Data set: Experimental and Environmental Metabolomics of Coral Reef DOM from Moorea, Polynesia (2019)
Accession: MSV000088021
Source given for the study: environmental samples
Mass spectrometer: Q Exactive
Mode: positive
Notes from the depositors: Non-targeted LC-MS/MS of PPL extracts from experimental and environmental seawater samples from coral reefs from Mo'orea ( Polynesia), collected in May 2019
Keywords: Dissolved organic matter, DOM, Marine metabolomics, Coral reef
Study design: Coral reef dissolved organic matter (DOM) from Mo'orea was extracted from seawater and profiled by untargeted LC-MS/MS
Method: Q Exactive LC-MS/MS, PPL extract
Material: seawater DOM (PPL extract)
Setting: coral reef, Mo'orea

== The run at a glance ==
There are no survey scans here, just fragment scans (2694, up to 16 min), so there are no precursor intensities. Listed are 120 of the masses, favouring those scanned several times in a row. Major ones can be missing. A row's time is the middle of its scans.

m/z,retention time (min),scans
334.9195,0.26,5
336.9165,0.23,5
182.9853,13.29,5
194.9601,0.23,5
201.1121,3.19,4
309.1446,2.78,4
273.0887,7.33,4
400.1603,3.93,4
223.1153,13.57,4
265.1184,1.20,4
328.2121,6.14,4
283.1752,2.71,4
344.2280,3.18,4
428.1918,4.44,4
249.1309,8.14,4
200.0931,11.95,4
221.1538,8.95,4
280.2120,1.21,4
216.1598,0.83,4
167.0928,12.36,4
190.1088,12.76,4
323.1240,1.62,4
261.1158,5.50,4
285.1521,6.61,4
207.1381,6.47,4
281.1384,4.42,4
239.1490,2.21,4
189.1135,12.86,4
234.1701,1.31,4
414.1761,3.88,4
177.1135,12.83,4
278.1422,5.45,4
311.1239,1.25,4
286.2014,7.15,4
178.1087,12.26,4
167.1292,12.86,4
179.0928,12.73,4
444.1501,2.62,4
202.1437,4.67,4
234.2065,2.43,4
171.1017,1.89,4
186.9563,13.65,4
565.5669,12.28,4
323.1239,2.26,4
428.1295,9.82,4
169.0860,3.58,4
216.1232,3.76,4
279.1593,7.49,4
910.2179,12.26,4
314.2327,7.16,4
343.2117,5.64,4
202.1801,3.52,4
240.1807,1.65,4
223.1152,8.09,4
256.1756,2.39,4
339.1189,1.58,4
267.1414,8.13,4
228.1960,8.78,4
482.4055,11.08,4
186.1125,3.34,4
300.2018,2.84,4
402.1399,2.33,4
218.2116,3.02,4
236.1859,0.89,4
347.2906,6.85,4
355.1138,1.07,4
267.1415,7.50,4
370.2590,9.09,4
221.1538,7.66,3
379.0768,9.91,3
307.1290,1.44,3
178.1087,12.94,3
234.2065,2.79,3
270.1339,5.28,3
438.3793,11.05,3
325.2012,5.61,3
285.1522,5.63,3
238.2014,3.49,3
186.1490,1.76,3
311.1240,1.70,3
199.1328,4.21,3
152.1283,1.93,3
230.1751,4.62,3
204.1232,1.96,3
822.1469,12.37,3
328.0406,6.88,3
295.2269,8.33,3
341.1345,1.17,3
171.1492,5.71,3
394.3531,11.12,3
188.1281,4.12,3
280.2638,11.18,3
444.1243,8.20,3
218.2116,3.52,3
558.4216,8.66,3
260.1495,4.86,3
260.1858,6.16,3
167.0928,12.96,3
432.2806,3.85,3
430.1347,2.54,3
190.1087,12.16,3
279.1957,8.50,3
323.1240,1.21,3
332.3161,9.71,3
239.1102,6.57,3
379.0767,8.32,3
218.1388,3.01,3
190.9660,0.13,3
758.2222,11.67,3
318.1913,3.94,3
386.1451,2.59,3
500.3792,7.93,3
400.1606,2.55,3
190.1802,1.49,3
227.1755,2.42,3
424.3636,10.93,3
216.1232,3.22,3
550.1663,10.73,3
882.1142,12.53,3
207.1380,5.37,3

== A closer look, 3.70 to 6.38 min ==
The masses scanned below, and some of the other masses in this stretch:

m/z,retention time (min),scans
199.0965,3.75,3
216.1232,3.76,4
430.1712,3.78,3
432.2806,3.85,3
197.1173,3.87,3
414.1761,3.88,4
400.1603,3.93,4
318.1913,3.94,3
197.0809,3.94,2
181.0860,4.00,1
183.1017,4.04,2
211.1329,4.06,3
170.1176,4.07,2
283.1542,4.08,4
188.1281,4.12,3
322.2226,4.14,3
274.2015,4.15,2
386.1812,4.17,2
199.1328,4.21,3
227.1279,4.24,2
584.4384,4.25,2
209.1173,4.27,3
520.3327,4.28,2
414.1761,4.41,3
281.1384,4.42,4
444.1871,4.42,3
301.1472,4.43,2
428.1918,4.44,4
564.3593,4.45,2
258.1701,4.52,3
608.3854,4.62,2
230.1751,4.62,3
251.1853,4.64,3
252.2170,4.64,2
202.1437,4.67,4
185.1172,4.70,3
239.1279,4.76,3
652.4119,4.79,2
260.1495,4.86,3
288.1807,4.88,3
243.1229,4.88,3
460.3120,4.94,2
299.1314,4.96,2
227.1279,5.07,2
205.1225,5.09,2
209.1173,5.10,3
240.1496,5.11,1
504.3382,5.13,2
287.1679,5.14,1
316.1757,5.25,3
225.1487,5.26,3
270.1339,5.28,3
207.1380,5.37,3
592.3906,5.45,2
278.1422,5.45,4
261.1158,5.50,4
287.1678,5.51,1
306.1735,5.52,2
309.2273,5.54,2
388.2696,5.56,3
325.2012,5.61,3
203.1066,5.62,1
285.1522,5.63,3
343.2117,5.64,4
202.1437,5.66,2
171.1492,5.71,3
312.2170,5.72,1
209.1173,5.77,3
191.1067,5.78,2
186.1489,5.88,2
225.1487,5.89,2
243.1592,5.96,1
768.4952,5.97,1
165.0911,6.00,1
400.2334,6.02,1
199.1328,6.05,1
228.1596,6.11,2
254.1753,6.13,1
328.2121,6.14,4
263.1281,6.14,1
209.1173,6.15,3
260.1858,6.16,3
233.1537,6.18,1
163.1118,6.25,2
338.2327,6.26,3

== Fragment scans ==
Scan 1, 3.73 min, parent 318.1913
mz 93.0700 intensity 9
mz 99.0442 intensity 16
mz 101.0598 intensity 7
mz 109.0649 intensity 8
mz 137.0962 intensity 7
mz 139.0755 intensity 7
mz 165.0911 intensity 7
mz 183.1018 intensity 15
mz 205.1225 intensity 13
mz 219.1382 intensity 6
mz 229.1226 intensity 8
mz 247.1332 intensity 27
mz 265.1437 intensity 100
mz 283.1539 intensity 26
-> C15H28NO6+; most likely C15H24O6 as [M+NH4]+. No structure assigned. (p = 0.97).
Peak assignments: 283.1539: C15H23O5+ (H2O + NH3 lost) | 265.1437: C15H21O4+ (2 H2O + NH3 lost) | 247.1332: C15H19O3+ | 229.1226: C15H17O2+ | 219.1382: C14H19O2+ | 205.1225: C13H17O2+ | 183.1018: C10H15O3+ (C5H13NO3 lost) | 165.0911: C10H13O2+ | 139.0755: C8H11O2+ (C7H17NO4 lost) | 137.0962: C9H13O+ (C6H15NO5 lost) | 109.0649: C7H9O+ | 101.0598: C5H9O2+ | 99.0442: C5H7O2+ | 93.0700: C7H9+

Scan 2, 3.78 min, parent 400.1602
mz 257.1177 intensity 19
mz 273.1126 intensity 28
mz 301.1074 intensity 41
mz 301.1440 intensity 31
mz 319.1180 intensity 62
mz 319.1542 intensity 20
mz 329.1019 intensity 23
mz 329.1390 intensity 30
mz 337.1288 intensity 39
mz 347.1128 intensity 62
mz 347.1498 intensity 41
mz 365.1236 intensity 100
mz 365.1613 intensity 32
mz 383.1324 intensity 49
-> C18H26NO9+; most likely C18H22O9 as [M+NH4]+. No structure assigned. (p = 0.99).
Peak assignments: 365.1236: C18H21O8+ (H2O + NH3 lost) | 347.1128: C18H19O7+ (2 H2O + NH3 lost) | 337.1288: C17H21O7+ (CH5NO2 lost) | 329.1019: C18H17O6+ | 319.1180: C17H19O6+ | 301.1074: C17H17O5+ | 273.1126: C16H17O4+ | 257.1177: C16H17O3+

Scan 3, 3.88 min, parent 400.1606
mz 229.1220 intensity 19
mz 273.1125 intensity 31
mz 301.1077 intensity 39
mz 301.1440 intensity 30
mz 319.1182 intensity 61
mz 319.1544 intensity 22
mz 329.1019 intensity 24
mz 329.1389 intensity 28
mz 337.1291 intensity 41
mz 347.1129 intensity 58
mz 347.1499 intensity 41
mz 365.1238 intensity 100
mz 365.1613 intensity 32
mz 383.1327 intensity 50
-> C18H26NO9+; most likely C18H22O9 as [M+NH4]+. No structure assigned. (p = 0.99).
Peak assignments: 365.1238: C18H21O8+ (H2O + NH3 lost) | 347.1129: C18H19O7+ (2 H2O + NH3 lost) | 337.1291: C17H21O7+ (CH5NO2 lost) | 329.1019: C18H17O6+ | 319.1182: C17H19O6+ | 301.1077: C17H17O5+ | 273.1125: C16H17O4+ | 229.1220: C15H17O2+ (C3H9NO7 lost)

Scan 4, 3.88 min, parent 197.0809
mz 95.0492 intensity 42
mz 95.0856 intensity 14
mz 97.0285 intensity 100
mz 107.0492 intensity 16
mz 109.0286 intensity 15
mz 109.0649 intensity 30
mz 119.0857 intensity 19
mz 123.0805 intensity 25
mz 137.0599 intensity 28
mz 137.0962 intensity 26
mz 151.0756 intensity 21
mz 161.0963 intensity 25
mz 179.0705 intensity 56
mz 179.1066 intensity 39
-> Ion formula C10H13O4+; adduct and structure open. (p = 1.00).
Peak assignments: 179.0705: C10H11O3+ (H2O lost) | 151.0756: C9H11O2+ (CH2O2 lost) | 137.0599: C8H9O2+ (C2H4O2 lost) | 119.0857: C9H11+ (CH2O4 lost) | 109.0649: C7H9O+ (C3H4O3 lost) | 109.0286: C6H5O2+ (C4H8O2 lost) | 107.0492: C7H7O+ (C3H6O3 lost) | 97.0285: C5H5O2+ (C5H8O2 lost) | 95.0856: C7H11+ (C3H2O4 lost) | 95.0492: C6H7O+ (C4H6O3 lost)

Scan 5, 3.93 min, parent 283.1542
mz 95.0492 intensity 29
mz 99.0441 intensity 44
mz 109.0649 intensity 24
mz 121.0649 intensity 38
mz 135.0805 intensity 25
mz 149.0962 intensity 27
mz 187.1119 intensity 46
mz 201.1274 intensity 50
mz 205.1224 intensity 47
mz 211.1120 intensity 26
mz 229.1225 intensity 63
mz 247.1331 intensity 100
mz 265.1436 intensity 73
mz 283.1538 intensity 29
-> Level 3: related to the [M+H]+ ion of Verrucarol, CC1=CC2OC3CC(O)C(C)(C2(CO)CC1)C31CO1, with +O (+15.9949 Da). (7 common, 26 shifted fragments) Formula C15H22O5, [M+H]+. The formula is firmer than the structure.
Peak assignments: 283.1538: C15H23O5+ precursor | 265.1436: C15H21O4+ (H2O lost) | 247.1331: C15H19O3+ (2 H2O lost) | 229.1225: C15H17O2+ (3 H2O lost) | 211.1120: C15H15O+ | 205.1224: C13H17O2+ (C2H6O3 lost) | 201.1274: C14H17O+ | 187.1119: C13H15O+ | 149.0962: C10H13O+ (C5H10O4 lost) | 135.0805: C9H11O+ (C6H12O4 lost) | 121.0649: C8H9O+ (C7H14O4 lost) | 109.0649: C7H9O+ (C8H14O4 lost) | 95.0492: C6H7O+ (C9H16O4 lost)

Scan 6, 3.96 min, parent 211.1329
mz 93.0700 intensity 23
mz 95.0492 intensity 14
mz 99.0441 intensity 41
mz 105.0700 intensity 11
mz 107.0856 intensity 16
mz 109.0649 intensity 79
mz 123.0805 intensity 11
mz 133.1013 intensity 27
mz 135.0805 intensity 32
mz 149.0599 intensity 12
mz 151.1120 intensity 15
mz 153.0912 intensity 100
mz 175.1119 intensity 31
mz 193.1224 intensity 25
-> Ion formula C12H19O3+; adduct and structure open. (p = 1.00).
Peak assignments: 193.1224: C12H17O2+ (H2O lost) | 175.1119: C12H15O+ (2 H2O lost) | 153.0912: C9H13O2+ (C3H6O lost) | 151.1120: C10H15O+ (C2H4O2 lost) | 149.0599: C9H9O2+ | 135.0805: C9H11O+ (C3H8O2 lost) | 109.0649: C7H9O+ (C5H10O2 lost) | 107.0856: C8H11+ (C4H8O3 lost) | 105.0700: C8H9+ (C4H10O3 lost) | 99.0441: C5H7O2+ (C7H12O lost) | 95.0492: C6H7O+ (C6H12O2 lost) | 93.0700: C7H9+ (C5H10O3 lost)

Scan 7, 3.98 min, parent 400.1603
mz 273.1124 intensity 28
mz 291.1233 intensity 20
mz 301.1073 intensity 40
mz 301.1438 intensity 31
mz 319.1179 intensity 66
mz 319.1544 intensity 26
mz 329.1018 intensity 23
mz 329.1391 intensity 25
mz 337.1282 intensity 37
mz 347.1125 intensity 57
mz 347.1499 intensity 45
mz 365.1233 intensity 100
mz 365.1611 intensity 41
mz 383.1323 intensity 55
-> C18H26NO9+; most likely C18H22O9 as [M+NH4]+. No structure assigned. (p = 0.98).
Peak assignments: 365.1233: C18H21O8+ (H2O + NH3 lost) | 347.1125: C18H19O7+ (2 H2O + NH3 lost) | 337.1282: C17H21O7+ (CH5NO2 lost) | 329.1018: C18H17O6+ | 319.1179: C17H19O6+ | 301.1073: C17H17O5+ | 291.1233: C16H19O5+ (C2H7NO4 lost) | 273.1124: C16H17O4+

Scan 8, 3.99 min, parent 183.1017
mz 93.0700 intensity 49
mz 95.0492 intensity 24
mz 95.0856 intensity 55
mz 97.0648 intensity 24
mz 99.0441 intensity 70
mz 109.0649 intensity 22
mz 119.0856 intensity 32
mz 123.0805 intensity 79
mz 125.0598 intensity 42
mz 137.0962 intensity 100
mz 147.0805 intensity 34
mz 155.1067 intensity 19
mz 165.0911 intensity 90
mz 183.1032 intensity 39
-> Ion formula C10H15O3+; adduct and structure open. (p = 1.00).
Peak assignments: 183.1032: C10H15O3+ precursor | 165.0911: C10H13O2+ (H2O lost) | 155.1067: C9H15O2+ (CO lost) | 147.0805: C10H11O+ (2 H2O lost) | 137.0962: C9H13O+ (CH2O2 lost) | 125.0598: C7H9O2+ (C3H6O lost) | 119.0856: C9H11+ (CH2O2 + H2O lost) | 109.0649: C7H9O+ (C3H6O2 lost) | 99.0441: C5H7O2+ (C5H8O lost) | 97.0648: C6H9O+ (C4H6O2 lost) | 95.0856: C7H11+ (C3H4O3 lost) | 95.0492: C6H7O+ (C4H8O2 lost) | 93.0700: C7H9+ (C3H6O3 lost)

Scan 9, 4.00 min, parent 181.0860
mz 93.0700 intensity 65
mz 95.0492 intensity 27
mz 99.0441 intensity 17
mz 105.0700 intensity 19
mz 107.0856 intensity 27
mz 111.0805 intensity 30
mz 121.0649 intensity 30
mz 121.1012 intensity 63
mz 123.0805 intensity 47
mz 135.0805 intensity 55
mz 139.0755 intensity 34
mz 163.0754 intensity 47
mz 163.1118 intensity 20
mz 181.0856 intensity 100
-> Ion formula C10H13O3+; adduct and structure open. (p = 1.00).
Peak assignments: 181.0856: C10H13O3+ precursor | 163.0754: C10H11O2+ (H2O lost) | 139.0755: C8H11O2+ (C2H2O lost) | 135.0805: C9H11O+ (CH2O2 lost) | 121.0649: C8H9O+ (C2H4O2 lost) | 111.0805: C7H11O+ (C3H2O2 lost) | 107.0856: C8H11+ (C2H2O3 lost) | 105.0700: C8H9+ (C2H4O3 lost) | 99.0441: C5H7O2+ (C5H6O lost) | 95.0492: C6H7O+ (C4H6O2 lost) | 93.0700: C7H9+ (C3H4O3 lost)

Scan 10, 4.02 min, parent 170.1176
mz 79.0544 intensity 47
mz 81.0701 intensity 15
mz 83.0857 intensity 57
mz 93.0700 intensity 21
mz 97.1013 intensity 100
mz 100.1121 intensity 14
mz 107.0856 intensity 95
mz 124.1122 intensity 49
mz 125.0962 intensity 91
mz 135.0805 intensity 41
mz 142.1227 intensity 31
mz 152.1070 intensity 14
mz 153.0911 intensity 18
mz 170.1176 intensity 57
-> Ion formula C9H16NO2+; adduct and structure open. (p = 1.00).
Peak assignments: 170.1176: C9H16NO2+ precursor | 153.0911: C9H13O2+ (NH3 lost) | 152.1070: C9H14NO+ (H2O lost) | 142.1227: C8H16NO+ (CO lost) | 135.0805: C9H11O+ (H2O + NH3 lost) | 125.0962: C8H13O+ (CH3NO lost) | 124.1122: C8H14N+ (CH2O2 lost) | 107.0856: C8H11+ (CH5NO2 lost) | 100.1121: C6H14N+ (C3H2O2 lost) | 97.1013: C7H13+ (C2H3NO2 lost) | 93.0700: C7H9+ (C2H7NO2 lost) | 83.0857: C6H11+ (C3H5NO2 lost) | 81.0701: C6H9+ (C3H7NO2 lost) | 79.0544: C6H7+ (C3H9NO2 lost)

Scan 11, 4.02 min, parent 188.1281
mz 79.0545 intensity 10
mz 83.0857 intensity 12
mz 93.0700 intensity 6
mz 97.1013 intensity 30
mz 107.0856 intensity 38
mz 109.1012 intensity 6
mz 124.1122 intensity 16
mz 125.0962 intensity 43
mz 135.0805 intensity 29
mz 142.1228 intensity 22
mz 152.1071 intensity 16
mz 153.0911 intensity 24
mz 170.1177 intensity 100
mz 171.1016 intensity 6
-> C9H18NO3+; most likely C9H17NO3 as [M+H]+. No structure assigned. (p = 0.98). Class: Fatty Acyls.
Peak assignments: 171.1016: C9H15O3+ (NH3 lost) | 170.1177: C9H16NO2+ (H2O lost) | 153.0911: C9H13O2+ (H2O + NH3 lost) | 152.1071: C9H14NO+ (2 H2O lost) | 142.1228: C8H16NO+ (CH2O2 lost) | 135.0805: C9H11O+ (2 H2O + NH3 lost) | 125.0962: C8H13O+ (CH5NO2 lost) | 124.1122: C8H14N+ (CH2O2 + H2O lost) | 109.1012: C8H13+ (CH5NO3 lost) | 107.0856: C8H11+ | 97.1013: C7H13+ (C2H5NO3 lost) | 93.0700: C7H9+ | 83.0857: C6H11+ (C3H7NO3 lost) | 79.0545: C6H7+
Chance of each structure for C9H17NO3 [M+H]+: 9-amino-9-oxononanoic acid, NC(=O)CCCCCCCC(=O)O, p=33% | 8-amino-7-oxononanoic acid, CC(N)C(=O)CCCCCC(=O)O, p=7% | 8-amino-2-methyl-8-oxooctanoic acid, CC(CCCCCC(N)=O)C(=O)O, p=5% | not listed, p=55%

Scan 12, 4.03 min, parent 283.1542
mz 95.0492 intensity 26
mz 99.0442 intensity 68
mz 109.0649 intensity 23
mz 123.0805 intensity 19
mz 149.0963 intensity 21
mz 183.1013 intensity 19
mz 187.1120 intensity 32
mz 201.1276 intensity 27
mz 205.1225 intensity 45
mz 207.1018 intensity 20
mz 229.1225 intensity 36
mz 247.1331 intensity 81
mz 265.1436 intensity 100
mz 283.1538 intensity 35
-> Ion formula C15H23O5+; adduct and structure open. (p = 1.00).
Peak assignments: 283.1538: C15H23O5+ precursor | 265.1436: C15H21O4+ (H2O lost) | 247.1331: C15H19O3+ (2 H2O lost) | 229.1225: C15H17O2+ (3 H2O lost) | 207.1018: C12H15O3+ (C3H8O2 lost) | 205.1225: C13H17O2+ (C2H6O3 lost) | 201.1276: C14H17O+ | 187.1120: C13H15O+ | 183.1013: C10H15O3+ (C5H8O2 lost) | 149.0963: C10H13O+ (C5H10O4 lost) | 109.0649: C7H9O+ (C8H14O4 lost) | 99.0442: C5H7O2+ (C10H16O3 lost) | 95.0492: C6H7O+ (C9H16O4 lost)

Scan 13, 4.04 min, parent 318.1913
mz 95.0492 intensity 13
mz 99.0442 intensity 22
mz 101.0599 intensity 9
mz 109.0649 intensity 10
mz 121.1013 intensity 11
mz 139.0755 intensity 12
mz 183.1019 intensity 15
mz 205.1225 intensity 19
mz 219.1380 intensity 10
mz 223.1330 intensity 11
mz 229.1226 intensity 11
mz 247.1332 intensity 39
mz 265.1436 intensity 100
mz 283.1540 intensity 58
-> C15H28NO6+; most likely C15H24O6 as [M+NH4]+. No structure assigned. (p = 0.96).
Peak assignments: 283.1540: C15H23O5+ (H2O + NH3 lost) | 265.1436: C15H21O4+ (2 H2O + NH3 lost) | 247.1332: C15H19O3+ | 229.1226: C15H17O2+ | 223.1330: C13H19O3+ | 219.1380: C14H19O2+ | 205.1225: C13H17O2+ | 183.1019: C10H15O3+ (C5H13NO3 lost) | 139.0755: C8H11O2+ (C7H17NO4 lost) | 109.0649: C7H9O+ | 101.0599: C5H9O2+ | 99.0442: C5H7O2+ | 95.0492: C6H7O+

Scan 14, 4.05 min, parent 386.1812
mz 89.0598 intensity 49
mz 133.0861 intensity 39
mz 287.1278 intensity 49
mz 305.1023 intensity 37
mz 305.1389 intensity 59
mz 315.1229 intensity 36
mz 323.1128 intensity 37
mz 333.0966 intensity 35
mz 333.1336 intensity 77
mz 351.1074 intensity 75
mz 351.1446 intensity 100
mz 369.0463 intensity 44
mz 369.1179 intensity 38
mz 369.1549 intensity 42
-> C18H28NO8+; most likely C18H24O8 as [M+NH4]+. No structure assigned. (p = 0.96).
Peak assignments: 369.1549: C18H25O8+ (NH3 lost) | 351.1446: C18H23O7+ (H2O + NH3 lost) | 333.1336: C18H21O6+ (2 H2O + NH3 lost) | 323.1128: C16H19O7+ | 315.1229: C18H19O5+ | 305.1389: C17H21O5+ | 305.1023: C16H17O6+ | 287.1278: C17H19O4+ | 89.0598: C4H9O2+

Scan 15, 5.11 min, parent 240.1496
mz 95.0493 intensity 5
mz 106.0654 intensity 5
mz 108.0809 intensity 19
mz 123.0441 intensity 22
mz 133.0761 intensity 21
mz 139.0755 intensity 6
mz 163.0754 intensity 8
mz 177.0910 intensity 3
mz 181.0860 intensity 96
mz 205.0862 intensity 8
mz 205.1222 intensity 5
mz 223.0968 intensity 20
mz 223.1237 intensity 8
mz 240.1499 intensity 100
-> Ion formula C15H18N3+; adduct and structure open.

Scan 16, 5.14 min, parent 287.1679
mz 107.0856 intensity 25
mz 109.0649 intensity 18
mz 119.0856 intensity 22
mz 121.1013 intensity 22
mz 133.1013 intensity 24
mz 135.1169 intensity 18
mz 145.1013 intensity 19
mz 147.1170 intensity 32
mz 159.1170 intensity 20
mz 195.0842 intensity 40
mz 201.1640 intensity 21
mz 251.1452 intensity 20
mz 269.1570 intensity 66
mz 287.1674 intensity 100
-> C15H27O3S+; most likely C15H26O3S as [M+H]+. No structure assigned. A better scan would help confirm this. (p = 0.80).
Peak assignments: 287.1674: C15H27O3S+ precursor | 269.1570: C15H25O2S+ (H2O lost) | 201.1640: C15H21+ | 159.1170: C12H15+ | 147.1170: C11H15+ | 145.1013: C11H13+ | 135.1169: C10H15+ (C5H12O3S lost) | 119.0856: C9H11+ | 109.0649: C7H9O+ (C8H18O2S lost) | 107.0856: C8H11+ (C7H16O3S lost)

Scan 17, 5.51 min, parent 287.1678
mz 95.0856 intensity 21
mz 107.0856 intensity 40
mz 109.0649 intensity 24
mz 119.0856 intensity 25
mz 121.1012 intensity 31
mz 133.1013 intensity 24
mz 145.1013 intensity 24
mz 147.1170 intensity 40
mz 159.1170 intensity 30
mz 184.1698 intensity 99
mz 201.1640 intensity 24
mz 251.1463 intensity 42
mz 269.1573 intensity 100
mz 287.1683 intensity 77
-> C15H27O3S+; most likely C15H26O3S as [M+H]+. No structure assigned. A better scan would help confirm this. (p = 0.80).
Peak assignments: 287.1683: C15H27O3S+ precursor | 269.1573: C15H25O2S+ (H2O lost) | 251.1463: C15H23OS+ (2 H2O lost) | 201.1640: C15H21+ | 159.1170: C12H15+ | 147.1170: C11H15+ | 145.1013: C11H13+ | 119.0856: C9H11+ | 109.0649: C7H9O+ (C8H18O2S lost) | 107.0856: C8H11+ (C7H16O3S lost) | 95.0856: C7H11+ (C8H16O3S lost)

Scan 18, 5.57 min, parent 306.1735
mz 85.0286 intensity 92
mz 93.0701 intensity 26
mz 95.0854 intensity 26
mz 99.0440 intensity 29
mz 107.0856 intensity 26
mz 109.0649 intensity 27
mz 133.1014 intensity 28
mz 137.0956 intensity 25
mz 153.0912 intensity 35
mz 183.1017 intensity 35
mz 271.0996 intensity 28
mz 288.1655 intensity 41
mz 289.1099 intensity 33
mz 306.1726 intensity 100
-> Tentative composition C14H28NO4S+. A better scan would help confirm this. (p = 0.71).
Peak assignments: 306.1726: C14H28NO4S+ precursor | 183.1017: C10H15O3+ | 153.0912: C9H13O2+ | 137.0956: C9H13O+ | 109.0649: C7H9O+ | 107.0856: C8H11+ | 99.0440: C5H7O2+ | 95.0854: C7H11+ | 93.0701: C7H9+ | 85.0286: C4H5O2+

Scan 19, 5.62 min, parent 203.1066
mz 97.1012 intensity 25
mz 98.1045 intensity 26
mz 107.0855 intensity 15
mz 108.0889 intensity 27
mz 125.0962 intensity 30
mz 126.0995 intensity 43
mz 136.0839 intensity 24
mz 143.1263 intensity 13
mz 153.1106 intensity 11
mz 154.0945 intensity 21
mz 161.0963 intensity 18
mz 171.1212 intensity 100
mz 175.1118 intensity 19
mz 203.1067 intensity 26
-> Ion formula C13H15O2+; adduct and structure open. Some main peaks are unassigned, so the spectrum may be mixed.

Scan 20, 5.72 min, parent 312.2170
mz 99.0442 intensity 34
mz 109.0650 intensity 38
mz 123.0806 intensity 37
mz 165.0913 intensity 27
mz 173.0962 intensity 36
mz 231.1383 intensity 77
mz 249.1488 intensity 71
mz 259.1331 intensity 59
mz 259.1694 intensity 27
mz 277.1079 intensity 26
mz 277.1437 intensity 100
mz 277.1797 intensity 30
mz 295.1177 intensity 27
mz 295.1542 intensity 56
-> Tentative composition C17H30NO4+. (p = 0.72).
Peak assignments: 277.1797: C17H25O3+ (H2O + NH3 lost) | 259.1694: C17H23O2+ (2 H2O + NH3 lost) | 249.1488: C15H21O3+ | 231.1383: C15H19O2+ | 165.0913: C10H13O2+ (C7H17NO2 lost) | 109.0650: C7H9O+ | 99.0442: C5H7O2+

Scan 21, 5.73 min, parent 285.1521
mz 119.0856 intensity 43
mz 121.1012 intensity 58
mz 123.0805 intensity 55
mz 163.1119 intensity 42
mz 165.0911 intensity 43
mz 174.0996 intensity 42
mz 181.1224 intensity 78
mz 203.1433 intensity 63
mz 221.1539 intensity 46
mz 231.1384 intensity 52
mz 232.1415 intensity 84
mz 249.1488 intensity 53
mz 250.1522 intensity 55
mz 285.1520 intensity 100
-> Tentative composition C15H25O3S+. A better scan would help confirm this. (p = 0.74).
Peak assignments: 285.1520: C15H25O3S+ precursor | 249.1488: C15H21O3+ | 231.1384: C15H19O2+ | 221.1539: C14H21O2+ (CH4OS lost) | 203.1433: C14H19O+ | 181.1224: C11H17O2+ (C4H8OS lost) | 165.0911: C10H13O2+ (C5H12OS lost) | 163.1119: C11H15O+ (C4H10O2S lost) | 119.0856: C9H11+ (C6H14O3S lost)

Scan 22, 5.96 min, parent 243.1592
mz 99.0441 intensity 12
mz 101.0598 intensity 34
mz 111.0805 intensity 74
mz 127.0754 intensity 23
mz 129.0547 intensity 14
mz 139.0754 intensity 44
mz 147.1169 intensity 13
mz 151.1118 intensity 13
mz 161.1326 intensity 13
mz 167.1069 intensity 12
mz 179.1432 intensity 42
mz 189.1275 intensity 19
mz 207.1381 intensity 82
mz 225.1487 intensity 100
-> Ion formula C13H23O4+; adduct and structure open. (p = 0.99).
Peak assignments: 225.1487: C13H21O3+ (H2O lost) | 207.1381: C13H19O2+ (2 H2O lost) | 189.1275: C13H17O+ (3 H2O lost) | 179.1432: C12H19O+ (CH2O2 + H2O lost) | 167.1069: C10H15O2+ (C3H8O2 lost) | 161.1326: C12H17+ | 151.1118: C10H15O+ (C3H8O3 lost) | 147.1169: C11H15+ | 139.0754: C8H11O2+ (C5H12O2 lost) | 129.0547: C6H9O3+ (C7H14O lost) | 127.0754: C7H11O2+ (C6H12O2 lost) | 111.0805: C7H11O+ (C6H12O3 lost) | 101.0598: C5H9O2+ (C8H14O2 lost) | 99.0441: C5H7O2+ (C8H16O2 lost)

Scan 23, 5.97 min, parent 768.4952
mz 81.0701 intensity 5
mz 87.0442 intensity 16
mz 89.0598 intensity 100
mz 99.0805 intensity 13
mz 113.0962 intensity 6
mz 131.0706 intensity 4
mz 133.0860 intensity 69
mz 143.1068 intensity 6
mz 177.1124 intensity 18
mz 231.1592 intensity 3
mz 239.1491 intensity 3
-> C34H74NO17+; most likely C34H70O17 as [M+NH4]+. No structure assigned. (p = 0.92). Class: Organooxygen compounds.
Peak assignments: 177.1124: C8H17O4+ | 143.1068: C8H15O2+ | 131.0706: C6H11O3+ | 113.0962: C7H13O+ | 99.0805: C6H11O+ | 89.0598: C4H9O2+ | 87.0442: C4H7O2+ | 81.0701: C6H9+
Chance of each structure for C34H70O17 [M+NH4]+: CCC(CO)(COCCOCCOCCOCCOCCOCCOCCO)COCCOCCOCCOCCOCCOCCOCCO (in silico), p=7% | CCC(COCCOCCOCCOCCO)(COCCOCCOCCOCCOCCO)COCCOCCOCCOCCOCCO (in silico), p=4% | not listed, p=89%

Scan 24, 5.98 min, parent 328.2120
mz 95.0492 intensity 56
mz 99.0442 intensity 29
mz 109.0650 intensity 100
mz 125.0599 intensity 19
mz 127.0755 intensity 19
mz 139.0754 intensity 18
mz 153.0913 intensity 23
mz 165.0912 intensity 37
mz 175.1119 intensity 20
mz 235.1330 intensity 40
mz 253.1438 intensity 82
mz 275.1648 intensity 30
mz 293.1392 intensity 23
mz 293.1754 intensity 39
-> C17H30NO5+; most likely C17H26O5 as [M+NH4]+. No structure assigned. (p = 1.00).
Peak assignments: 293.1754: C17H25O4+ (H2O + NH3 lost) | 275.1648: C17H23O3+ (2 H2O + NH3 lost) | 253.1438: C14H21O4+ (C3H9NO lost) | 235.1330: C14H19O3+ | 175.1119: C12H15O+ | 165.0912: C10H13O2+ (C7H17NO3 lost) | 153.0913: C9H13O2+ (C8H17NO3 lost) | 139.0754: C8H11O2+ (C9H19NO3 lost) | 127.0755: C7H11O2+ | 125.0599: C7H9O2+ | 109.0650: C7H9O+ | 99.0442: C5H7O2+ | 95.0492: C6H7O+

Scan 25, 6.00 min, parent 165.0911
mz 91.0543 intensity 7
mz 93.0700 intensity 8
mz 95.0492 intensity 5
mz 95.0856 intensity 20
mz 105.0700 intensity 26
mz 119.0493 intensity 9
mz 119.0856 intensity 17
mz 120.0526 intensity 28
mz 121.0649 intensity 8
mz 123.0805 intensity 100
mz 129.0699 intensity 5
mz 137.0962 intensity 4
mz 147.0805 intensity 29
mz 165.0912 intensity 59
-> Ion formula C10H13O2+; adduct and structure open. (p = 1.00).
Peak assignments: 165.0912: C10H13O2+ precursor | 147.0805: C10H11O+ (H2O lost) | 129.0699: C10H9+ (2 H2O lost) | 121.0649: C8H9O+ (C2H4O lost) | 119.0856: C9H11+ (CH2O2 lost) | 119.0493: C8H7O+ (C2H6O lost) | 105.0700: C8H9+ (C2H4O2 lost) | 95.0856: C7H11+ (C3H2O2 lost) | 95.0492: C6H7O+ (C4H6O lost) | 93.0700: C7H9+ (C3H4O2 lost) | 91.0543: C7H7+ (C3H6O2 lost)

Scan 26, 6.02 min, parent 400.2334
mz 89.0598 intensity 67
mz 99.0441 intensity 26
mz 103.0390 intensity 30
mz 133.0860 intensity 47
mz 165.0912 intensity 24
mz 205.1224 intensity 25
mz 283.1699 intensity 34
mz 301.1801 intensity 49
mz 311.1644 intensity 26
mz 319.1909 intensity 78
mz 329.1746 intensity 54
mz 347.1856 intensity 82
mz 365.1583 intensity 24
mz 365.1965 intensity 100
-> C20H34NO7+; most likely C20H30O7 as [M+NH4]+. No structure assigned. (p = 0.98).
Peak assignments: 365.1965: C20H29O6+ (H2O + NH3 lost) | 347.1856: C20H27O5+ (2 H2O + NH3 lost) | 329.1746: C20H25O4+ | 319.1909: C19H27O4+ | 311.1644: C20H23O3+ | 301.1801: C19H25O3+ | 283.1699: C19H23O2+ | 205.1224: C13H17O2+ (C7H17NO5 lost) | 165.0912: C10H13O2+ | 103.0390: C4H7O3+ | 99.0441: C5H7O2+ | 89.0598: C4H9O2+

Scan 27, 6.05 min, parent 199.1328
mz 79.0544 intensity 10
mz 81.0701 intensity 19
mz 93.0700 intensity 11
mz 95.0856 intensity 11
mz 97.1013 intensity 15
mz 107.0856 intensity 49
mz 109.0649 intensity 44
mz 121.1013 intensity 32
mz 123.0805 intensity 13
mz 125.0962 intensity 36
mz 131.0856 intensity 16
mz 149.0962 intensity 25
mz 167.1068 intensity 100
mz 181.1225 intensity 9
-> C11H19O3+; most likely C11H18O3 as [M+H]+. No structure assigned. (p = 0.83).
Peak assignments: 181.1225: C11H17O2+ (H2O lost) | 167.1068: C10H15O2+ (CH4O lost) | 149.0962: C10H13O+ | 131.0856: C10H11+ | 125.0962: C8H13O+ (C3H6O2 lost) | 109.0649: C7H9O+ (C4H10O2 lost) | 107.0856: C8H11+ (C3H8O3 lost) | 97.1013: C7H13+ (C4H6O3 lost) | 95.0856: C7H11+ (C4H8O3 lost) | 93.0700: C7H9+ (C4H10O3 lost) | 81.0701: C6H9+ (C5H10O3 lost) | 79.0544: C6H7+ (C5H12O3 lost)

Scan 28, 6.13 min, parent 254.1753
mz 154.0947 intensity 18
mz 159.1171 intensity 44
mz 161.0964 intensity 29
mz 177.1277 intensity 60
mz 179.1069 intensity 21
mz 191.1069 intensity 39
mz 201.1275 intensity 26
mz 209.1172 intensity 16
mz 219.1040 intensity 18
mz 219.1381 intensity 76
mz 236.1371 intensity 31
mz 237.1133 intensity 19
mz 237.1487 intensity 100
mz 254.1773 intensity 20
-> Ion formula C14H24NO3+; adduct and structure open. (p = 1.00).
Peak assignments: 254.1773: C14H24NO3+ precursor | 237.1487: C14H21O3+ (NH3 lost) | 219.1381: C14H19O2+ (H2O + NH3 lost) | 209.1172: C12H17O3+ (C2H7N lost) | 201.1275: C14H17O+ (2 H2O + NH3 lost) | 191.1069: C12H15O2+ | 179.1069: C11H15O2+ (C3H9NO lost) | 177.1277: C12H17O+ (C2H7NO2 lost) | 161.0964: C11H13O+ | 159.1171: C12H15+

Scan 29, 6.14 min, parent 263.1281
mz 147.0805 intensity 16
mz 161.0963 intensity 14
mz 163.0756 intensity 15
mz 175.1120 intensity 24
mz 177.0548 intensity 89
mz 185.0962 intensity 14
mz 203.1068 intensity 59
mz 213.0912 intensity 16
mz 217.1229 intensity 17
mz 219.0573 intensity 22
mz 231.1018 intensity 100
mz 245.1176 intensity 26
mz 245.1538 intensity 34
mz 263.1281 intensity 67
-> Ion formula C15H19O4+; adduct and structure open. (p = 1.00).
Peak assignments: 263.1281: C15H19O4+ precursor | 245.1176: C15H17O3+ (H2O lost) | 231.1018: C14H15O3+ (CH4O lost) | 217.1229: C14H17O2+ (CH2O2 lost) | 213.0912: C14H13O2+ | 203.1068: C13H15O2+ (C2H4O2 lost) | 185.0962: C13H13O+ (C2H6O3 lost) | 177.0548: C10H9O3+ (C5H10O lost) | 175.1120: C12H15O+ (C3H4O3 lost) | 163.0756: C10H11O2+ (C5H8O2 lost) | 161.0963: C11H13O+ (C4H6O3 lost) | 147.0805: C10H11O+ (C5H8O3 lost)

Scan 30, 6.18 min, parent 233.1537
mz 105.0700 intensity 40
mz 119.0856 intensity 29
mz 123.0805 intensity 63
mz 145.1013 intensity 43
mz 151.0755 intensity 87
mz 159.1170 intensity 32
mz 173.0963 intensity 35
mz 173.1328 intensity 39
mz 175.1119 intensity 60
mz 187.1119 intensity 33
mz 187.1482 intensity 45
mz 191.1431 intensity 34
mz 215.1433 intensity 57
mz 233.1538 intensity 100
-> Ion formula C15H21O2+; adduct and structure open. (p = 1.00).
Peak assignments: 233.1538: C15H21O2+ precursor | 215.1433: C15H19O+ (H2O lost) | 191.1431: C13H19O+ (C2H2O lost) | 187.1482: C14H19+ (CH2O2 lost) | 187.1119: C13H15O+ (C2H6O lost) | 175.1119: C12H15O+ (C3H6O lost) | 173.1328: C13H17+ (C2H4O2 lost) | 173.0963: C12H13O+ (C3H8O lost) | 159.1170: C12H15+ (C3H6O2 lost) | 151.0755: C9H11O2+ (C6H10 lost) | 145.1013: C11H13+ (C4H8O2 lost) | 119.0856: C9H11+ (C6H10O2 lost) | 105.0700: C8H9+ (C7H12O2 lost)

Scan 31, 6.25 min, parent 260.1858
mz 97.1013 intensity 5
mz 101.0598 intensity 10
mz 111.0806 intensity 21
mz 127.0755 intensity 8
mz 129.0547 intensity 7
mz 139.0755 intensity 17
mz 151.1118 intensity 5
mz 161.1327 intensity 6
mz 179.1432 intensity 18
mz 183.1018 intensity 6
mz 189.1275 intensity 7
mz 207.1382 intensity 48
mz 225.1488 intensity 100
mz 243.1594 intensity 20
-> C13H26NO4+; most likely C13H22O4 as [M+NH4]+. No structure assigned. (p = 0.99).
Peak assignments: 243.1594: C13H23O4+ (NH3 lost) | 225.1488: C13H21O3+ (H2O + NH3 lost) | 207.1382: C13H19O2+ (2 H2O + NH3 lost) | 189.1275: C13H17O+ | 183.1018: C10H15O3+ | 179.1432: C12H19O+ | 161.1327: C12H17+ | 151.1118: C10H15O+ | 139.0755: C8H11O2+ | 129.0547: C6H9O3+ (C7H17NO lost) | 127.0755: C7H11O2+ (C6H15NO2 lost) | 111.0806: C7H11O+ (C6H15NO3 lost) | 101.0598: C5H9O2+ (C8H17NO2 lost) | 97.1013: C7H13+ (C6H13NO4 lost)

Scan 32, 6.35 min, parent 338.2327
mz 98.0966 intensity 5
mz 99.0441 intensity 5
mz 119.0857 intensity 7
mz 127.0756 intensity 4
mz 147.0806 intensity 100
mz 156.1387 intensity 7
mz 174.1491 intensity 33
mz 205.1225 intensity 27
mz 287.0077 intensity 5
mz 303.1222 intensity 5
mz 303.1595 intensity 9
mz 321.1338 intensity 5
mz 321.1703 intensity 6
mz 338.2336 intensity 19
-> C19H32NO4+; most likely C19H31NO4 as [M+H]+. No structure assigned. (p = 0.73). Class: Benzene and substituted derivatives.
Peak assignments: 338.2336: C19H32NO4+ precursor | 205.1225: C13H17O2+ (C6H15NO2 lost) | 174.1491: C9H20NO2+ (C10H12O2 lost) | 156.1387: C9H18NO+ (C10H14O3 lost) | 147.0806: C10H11O+ (C9H21NO3 lost) | 127.0756: C7H11O2+ | 119.0857: C9H11+ | 99.0441: C5H7O2+ | 98.0966: C6H12N+

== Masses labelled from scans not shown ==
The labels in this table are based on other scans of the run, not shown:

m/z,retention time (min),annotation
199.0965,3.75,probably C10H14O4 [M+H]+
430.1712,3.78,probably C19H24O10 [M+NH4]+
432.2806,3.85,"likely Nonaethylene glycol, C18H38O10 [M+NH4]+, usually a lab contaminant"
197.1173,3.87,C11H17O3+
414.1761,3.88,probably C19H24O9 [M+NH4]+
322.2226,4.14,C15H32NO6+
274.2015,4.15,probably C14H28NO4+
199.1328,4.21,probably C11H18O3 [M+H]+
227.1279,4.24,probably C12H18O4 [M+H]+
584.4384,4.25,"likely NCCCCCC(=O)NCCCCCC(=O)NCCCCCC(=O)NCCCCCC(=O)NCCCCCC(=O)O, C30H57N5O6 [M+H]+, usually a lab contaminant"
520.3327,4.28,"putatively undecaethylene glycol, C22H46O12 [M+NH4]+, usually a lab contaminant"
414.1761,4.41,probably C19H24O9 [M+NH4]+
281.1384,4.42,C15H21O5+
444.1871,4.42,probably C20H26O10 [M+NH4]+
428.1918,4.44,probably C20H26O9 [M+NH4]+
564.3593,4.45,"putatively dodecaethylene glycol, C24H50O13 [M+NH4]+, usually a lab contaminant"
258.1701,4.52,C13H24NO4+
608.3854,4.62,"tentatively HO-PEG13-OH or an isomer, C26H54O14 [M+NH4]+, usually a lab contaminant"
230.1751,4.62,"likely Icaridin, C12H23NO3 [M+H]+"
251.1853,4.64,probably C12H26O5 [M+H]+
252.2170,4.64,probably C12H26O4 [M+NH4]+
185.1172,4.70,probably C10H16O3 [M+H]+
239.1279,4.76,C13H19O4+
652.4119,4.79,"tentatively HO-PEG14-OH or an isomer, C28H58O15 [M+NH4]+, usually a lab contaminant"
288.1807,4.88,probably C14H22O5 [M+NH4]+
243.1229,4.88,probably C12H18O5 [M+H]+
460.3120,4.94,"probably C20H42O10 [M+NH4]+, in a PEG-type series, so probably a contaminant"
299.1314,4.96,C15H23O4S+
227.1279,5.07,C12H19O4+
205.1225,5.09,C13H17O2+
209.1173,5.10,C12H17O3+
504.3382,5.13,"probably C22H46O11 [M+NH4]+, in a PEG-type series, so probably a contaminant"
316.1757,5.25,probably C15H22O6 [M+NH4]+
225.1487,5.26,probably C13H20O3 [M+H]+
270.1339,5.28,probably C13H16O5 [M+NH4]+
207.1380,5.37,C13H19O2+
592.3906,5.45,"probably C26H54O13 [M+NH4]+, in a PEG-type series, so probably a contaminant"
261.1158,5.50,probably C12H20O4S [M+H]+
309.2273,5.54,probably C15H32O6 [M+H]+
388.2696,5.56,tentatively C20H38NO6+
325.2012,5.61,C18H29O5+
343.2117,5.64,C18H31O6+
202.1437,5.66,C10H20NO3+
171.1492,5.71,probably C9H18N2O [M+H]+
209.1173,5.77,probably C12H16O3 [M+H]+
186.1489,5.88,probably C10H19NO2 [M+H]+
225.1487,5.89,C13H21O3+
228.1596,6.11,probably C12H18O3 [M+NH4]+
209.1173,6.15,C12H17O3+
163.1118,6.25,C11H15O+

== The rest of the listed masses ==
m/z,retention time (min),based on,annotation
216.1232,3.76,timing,probably [M+NH4]+ of the molecule that gives 199.0965 (C10H14O4)
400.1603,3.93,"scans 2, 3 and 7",probably C18H22O9 [M+NH4]+
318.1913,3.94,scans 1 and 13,probably C15H24O6 [M+NH4]+
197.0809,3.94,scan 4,C10H13O4+
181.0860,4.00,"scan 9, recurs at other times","C10H13O3+ (perhaps background, or a peak's tail)"
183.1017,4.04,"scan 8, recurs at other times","C10H15O3+ (perhaps background, or a peak's tail)"
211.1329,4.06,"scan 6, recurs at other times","C12H19O3+ (perhaps background, or a peak's tail)"
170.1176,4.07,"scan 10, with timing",probably [M+H-H2O]+ of the molecule that gives 188.1281 (C9H17NO3)
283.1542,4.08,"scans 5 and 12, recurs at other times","probably C15H22O5 [M+H]+ (perhaps background, or a peak's tail)"
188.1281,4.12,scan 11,probably C9H17NO3 [M+H]+
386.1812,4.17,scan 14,probably C18H24O8 [M+NH4]+
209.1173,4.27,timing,probably [M+H-H2O]+ of the molecule that gives 227.1279 (C12H18O4)
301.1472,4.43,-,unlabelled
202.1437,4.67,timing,probably [M+NH4]+ of the molecule that gives 185.1172 (C10H16O3)
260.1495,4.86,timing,probably [M+NH4]+ of the molecule that gives 243.1229 (C12H18O5)
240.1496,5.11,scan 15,probably C15H18N3+
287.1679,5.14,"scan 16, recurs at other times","probably C15H26O3S [M+H]+ (perhaps background, or a peak's tail)"
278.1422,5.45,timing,probably [M+NH4]+ of the molecule that gives 261.1158 (C12H20O4S)
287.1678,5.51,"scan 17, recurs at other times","probably C15H26O3S [M+H]+ (perhaps background, or a peak's tail)"
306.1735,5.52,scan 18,tentatively C14H28NO4S+
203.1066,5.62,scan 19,probably C13H15O2+ (the spectrum may be mixed)
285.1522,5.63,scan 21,tentatively C15H25O3S+
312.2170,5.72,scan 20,tentatively C17H30NO4+
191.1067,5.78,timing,probably [M+H-H2O]+ of the molecule that gives 209.1173 (C12H16O3)
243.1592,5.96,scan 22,C13H23O4+
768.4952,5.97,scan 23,"probably C34H70O17 [M+NH4]+, in a PEG-type series, so probably a contaminant"
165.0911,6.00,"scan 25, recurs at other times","C10H13O2+ (perhaps background, or a peak's tail)"
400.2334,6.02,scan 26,probably C20H30O7 [M+NH4]+
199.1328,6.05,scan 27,probably C11H18O3 [M+H]+
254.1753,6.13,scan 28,C14H24NO3+
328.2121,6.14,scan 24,probably C17H26O5 [M+NH4]+
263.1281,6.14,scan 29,C15H19O4+
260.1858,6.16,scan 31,probably C13H22O4 [M+NH4]+
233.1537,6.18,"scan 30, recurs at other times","C15H21O2+ (perhaps background, or a peak's tail)"
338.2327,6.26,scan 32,probably C19H31NO4 [M+H]+

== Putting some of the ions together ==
- At 3.75 min, 2 masses probably come from one molecule, C10H14O4: 199.0965 [M+H]+ and 216.1232 [M+NH4]+.
- At 4.12 min, 2 masses probably come from one molecule, C9H17NO3: 188.1281 [M+H]+ and 170.1176 [M+H-H2O]+.
- At 4.24 min, 2 masses probably come from one molecule, C12H18O4: 227.1279 [M+H]+ and 209.1173 [M+H-H2O]+.
- At 4.70 min, 2 masses probably come from one molecule, C10H16O3: 185.1172 [M+H]+ and 202.1437 [M+NH4]+.
- At 4.88 min, 2 masses probably come from one molecule, C12H18O5: 243.1229 [M+H]+ and 260.1495 [M+NH4]+.
- At 5.50 min, 2 masses probably come from one molecule, C12H20O4S: 261.1158 [M+H]+ and 278.1422 [M+NH4]+.
- At 5.77 min, 2 masses probably come from one molecule, C12H16O3: 209.1173 [M+H]+ and 191.1067 [M+H-H2O]+.